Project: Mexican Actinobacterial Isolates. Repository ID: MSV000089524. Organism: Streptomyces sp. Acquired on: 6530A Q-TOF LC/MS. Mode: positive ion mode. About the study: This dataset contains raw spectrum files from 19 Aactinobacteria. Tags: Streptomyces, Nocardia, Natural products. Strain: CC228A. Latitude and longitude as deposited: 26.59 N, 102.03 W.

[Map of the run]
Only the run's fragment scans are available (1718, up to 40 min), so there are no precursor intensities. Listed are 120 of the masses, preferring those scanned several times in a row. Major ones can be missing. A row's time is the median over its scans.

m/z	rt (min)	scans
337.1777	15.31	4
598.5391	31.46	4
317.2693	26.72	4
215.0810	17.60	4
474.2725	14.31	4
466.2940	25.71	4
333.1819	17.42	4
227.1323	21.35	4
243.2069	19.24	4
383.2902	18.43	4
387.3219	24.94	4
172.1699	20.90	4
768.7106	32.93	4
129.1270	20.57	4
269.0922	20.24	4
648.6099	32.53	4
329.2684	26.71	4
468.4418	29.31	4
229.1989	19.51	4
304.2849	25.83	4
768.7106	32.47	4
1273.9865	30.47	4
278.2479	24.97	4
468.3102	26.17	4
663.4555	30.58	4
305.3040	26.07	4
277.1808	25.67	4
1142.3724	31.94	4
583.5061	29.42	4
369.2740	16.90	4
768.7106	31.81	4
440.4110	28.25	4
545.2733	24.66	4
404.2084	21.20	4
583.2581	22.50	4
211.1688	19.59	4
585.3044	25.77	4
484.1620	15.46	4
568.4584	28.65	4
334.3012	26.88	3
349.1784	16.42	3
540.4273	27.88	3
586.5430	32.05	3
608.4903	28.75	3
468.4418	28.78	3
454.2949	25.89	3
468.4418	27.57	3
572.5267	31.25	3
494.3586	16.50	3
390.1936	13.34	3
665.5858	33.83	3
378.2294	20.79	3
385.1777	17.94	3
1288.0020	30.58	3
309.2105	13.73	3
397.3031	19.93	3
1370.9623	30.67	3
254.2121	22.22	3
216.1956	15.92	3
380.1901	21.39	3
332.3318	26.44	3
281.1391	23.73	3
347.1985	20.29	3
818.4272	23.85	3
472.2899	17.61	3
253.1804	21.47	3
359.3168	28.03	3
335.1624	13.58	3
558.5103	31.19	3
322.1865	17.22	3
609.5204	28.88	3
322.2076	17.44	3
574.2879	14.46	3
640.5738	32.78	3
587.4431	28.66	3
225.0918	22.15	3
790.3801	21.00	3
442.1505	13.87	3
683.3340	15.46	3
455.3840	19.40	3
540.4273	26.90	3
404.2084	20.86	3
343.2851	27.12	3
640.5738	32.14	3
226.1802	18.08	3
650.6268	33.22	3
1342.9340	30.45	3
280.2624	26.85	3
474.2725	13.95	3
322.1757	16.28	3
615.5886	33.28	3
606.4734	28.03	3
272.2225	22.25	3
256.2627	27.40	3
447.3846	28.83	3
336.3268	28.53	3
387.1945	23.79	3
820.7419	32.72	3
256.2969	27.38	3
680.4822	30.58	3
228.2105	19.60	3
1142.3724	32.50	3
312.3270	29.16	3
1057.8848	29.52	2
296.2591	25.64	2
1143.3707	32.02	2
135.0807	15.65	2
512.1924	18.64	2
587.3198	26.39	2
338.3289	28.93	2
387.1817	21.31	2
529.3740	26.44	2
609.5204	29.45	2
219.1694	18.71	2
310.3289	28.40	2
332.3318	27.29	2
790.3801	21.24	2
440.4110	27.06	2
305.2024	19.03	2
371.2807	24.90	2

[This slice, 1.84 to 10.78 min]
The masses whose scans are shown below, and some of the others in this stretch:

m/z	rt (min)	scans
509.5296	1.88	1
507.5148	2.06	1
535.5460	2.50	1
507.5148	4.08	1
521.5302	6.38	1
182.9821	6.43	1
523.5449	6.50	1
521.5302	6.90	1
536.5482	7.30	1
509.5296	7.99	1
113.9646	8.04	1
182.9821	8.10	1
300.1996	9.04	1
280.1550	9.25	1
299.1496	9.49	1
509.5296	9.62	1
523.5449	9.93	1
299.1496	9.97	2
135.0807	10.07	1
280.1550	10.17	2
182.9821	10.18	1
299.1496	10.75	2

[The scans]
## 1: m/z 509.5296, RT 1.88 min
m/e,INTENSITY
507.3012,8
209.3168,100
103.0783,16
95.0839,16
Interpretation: Ion formula probably C34H69O2+. Some main peaks are unassigned, so the spectrum may be mixed.

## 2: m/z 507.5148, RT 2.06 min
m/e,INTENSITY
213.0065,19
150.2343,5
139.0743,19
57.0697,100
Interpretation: Ion formula probably C34H67O2+.
Peak formulas, by exact mass:
- m/z 57.0697 C4H9+
Candidates for C34H66O2 [M+H]+, with the chance of each:
- 1-O-hexadecyl (9Z)-octadecenoate, CCCCCCCCC=CCCCCCCCC(=O)OCCCCCCCCCCCCCCCC (32%)
- not listed (68%)

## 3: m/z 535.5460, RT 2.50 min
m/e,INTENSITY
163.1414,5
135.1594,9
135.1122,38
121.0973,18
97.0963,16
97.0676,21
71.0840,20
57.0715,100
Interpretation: Ion formula probably C36H71O2+.
Peak formulas, by exact mass:
- m/z 57.0715 C4H9+
- m/z 71.0840 C5H11+
Candidates for C36H70O2 [M+H]+, with the chance of each:
- Oleyl stearate, CCCCCCCCC=CCCCCCCCCOC(=O)CCCCCCCCCCCCCCCCC (20%)
- 1-O-octadecyl (9Z)-octadecenoate, CCCCCCCCC=CCCCCCCCC(=O)OCCCCCCCCCCCCCCCCCC (6%)
- 1-O-16-methylheptadecyl oleate, CCCCCCCCC=CCCCCCCCC(=O)OCCCCCCCCCCCCCCCC(C)C (4%)
- Palmitoleyl arachidate, CCCCCCC=CCCCCCCCCOC(=O)CCCCCCCCCCCCCCCCCCC (4%)
- not listed (66%)

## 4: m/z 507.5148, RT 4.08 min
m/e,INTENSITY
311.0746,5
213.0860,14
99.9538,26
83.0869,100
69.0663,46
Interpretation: Ion formula probably C34H67O2+.
Peak formulas, by exact mass:
- m/z 83.0869 C6H11+
Candidates for C34H66O2 [M+H]+, with the chance of each:
- 1-O-hexadecyl (9Z)-octadecenoate, CCCCCCCCC=CCCCCCCCC(=O)OCCCCCCCCCCCCCCCC (35%)
- Oleyl palmitate, CCCCCCCCC=CCCCCCCCCOC(=O)CCCCCCCCCCCCCCC (4%)
- not listed (61%)

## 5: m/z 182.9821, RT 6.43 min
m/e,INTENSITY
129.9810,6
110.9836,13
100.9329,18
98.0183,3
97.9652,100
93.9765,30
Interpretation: Likely inorganic or metal-containing ion.

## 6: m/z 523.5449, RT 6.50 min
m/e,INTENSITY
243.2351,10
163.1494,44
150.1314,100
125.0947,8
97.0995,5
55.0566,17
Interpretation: By mass alone: 163.1494 C12H19+, 97.0995 C7H13+.

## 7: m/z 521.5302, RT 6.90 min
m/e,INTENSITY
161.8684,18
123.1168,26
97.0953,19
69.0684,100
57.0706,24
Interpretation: Formula candidates: C35H69O2+, score 0.80. Assuming C35H69O2+: fragment formulas: 123.1168 C9H15+, 69.0684 C5H9+, 57.0706 C4H9+.

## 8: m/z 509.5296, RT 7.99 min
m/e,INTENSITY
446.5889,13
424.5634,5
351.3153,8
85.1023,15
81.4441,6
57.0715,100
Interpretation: The ion is C34H69O2+.
Peak formulas, by exact mass:
- m/z 57.0715 C4H9+
- m/z 85.1023 C6H13+
Candidates for C34H68O2 [M+H]+, with the chance of each:
- Heptadecyl heptadecanoate, CCCCCCCCCCCCCCCCCOC(=O)CCCCCCCCCCCCCCCC (10%)
- 1-O-hexadecyl octadecanoate, CCCCCCCCCCCCCCCCCC(=O)OCCCCCCCCCCCCCCCC (5%)
- 14-methylpentadecyl octadecanoate, CCCCCCCCCCCCCCCCCC(=O)OCCCCCCCCCCCCCC(C)C (3%)
- 1-O-octadecanyl hexadecanoate, CCCCCCCCCCCCCCCCCCOC(=O)CCCCCCCCCCCCCCC (3%)
- not listed (79%)

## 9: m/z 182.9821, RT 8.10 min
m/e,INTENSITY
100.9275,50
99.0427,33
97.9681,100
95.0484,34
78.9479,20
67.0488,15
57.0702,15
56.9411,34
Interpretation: Likely inorganic or metal-containing ion.

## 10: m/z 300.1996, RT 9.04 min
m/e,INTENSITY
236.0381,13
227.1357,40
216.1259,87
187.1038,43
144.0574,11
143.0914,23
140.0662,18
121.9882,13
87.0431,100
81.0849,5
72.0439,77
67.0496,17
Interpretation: By mass alone: 87.0431 C4H7O2+, 72.0439 C3H6NO+.

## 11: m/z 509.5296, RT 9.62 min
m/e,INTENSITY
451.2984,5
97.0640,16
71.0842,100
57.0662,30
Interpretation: The ion is C34H69O2+. Class: Fatty Acyls.
Peak formulas, by exact mass:
- m/z 71.0842 C5H11+
- m/z 97.0640 C6H9O+
Candidates for C34H68O2 [M+H]+, with the chance of each:
- 1-O-hexadecyl octadecanoate, CCCCCCCCCCCCCCCCCC(=O)OCCCCCCCCCCCCCCCC (28%)
- Heptadecyl heptadecanoate, CCCCCCCCCCCCCCCCCOC(=O)CCCCCCCCCCCCCCCC (11%)
- heptyl heptacosanoate, CCCCCCCCCCCCCCCCCCCCCCCCCCC(=O)OCCCCCCC (8%)
- 1-O-octadecanyl hexadecanoate, CCCCCCCCCCCCCCCCCCOC(=O)CCCCCCCCCCCCCCC (7%)
- 14-methylpentadecyl octadecanoate, CCCCCCCCCCCCCCCCCC(=O)OCCCCCCCCCCCCCC(C)C (5%)
- not listed (41%)

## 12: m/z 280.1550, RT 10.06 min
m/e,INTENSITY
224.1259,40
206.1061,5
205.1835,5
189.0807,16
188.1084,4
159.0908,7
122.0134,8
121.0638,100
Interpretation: Formula candidates: C15H22NO4+, score 0.73. Assuming C15H22NO4+: assigned ions: 224.1259 C12H18NO3+, 188.1084 C12H14NO+, 121.0638 C8H9O+.

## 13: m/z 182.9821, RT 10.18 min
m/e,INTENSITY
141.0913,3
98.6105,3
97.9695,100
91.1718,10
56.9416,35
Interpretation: Likely inorganic or metal-containing ion. This scan alone may not settle the call.

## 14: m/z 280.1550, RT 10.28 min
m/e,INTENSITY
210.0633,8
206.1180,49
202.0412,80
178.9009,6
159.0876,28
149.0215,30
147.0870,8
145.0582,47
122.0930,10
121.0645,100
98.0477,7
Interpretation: Ion formula probably C15H22NO4+.
Peak formulas, by exact mass:
- m/z 121.0645 C8H9O+
- m/z 206.1180 C12H16NO2+

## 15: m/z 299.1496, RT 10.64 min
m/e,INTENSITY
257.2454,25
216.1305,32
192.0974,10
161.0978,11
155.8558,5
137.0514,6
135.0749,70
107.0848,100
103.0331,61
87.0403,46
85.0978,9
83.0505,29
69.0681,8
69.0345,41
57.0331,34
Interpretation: By mass alone: 69.0681 C5H9+, 57.0331 C3H5O+.

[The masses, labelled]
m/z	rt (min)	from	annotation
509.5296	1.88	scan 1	tentatively C34H69O2+ (the spectrum may be mixed)
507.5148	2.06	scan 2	tentatively C34H67O2+
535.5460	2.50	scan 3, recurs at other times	tentatively C36H71O2+ (perhaps background, or a peak's tail)
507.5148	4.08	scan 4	tentatively C34H67O2+
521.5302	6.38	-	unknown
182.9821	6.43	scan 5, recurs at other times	probably an inorganic or metal-containing ion (perhaps background, or a peak's tail)
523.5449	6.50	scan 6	unknown
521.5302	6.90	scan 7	unknown
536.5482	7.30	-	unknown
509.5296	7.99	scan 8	C34H69O2+
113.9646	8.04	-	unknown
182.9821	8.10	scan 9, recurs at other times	probably an inorganic or metal-containing ion (perhaps background, or a peak's tail)
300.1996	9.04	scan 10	unknown
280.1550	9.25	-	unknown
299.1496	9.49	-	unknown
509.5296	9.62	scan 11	C34H69O2+
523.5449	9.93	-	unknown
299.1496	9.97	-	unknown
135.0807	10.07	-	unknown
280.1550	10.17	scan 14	tentatively C15H22NO4+
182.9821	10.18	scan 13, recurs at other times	probably an inorganic or metal-containing ion (perhaps background, or a peak's tail)
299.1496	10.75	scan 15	unknown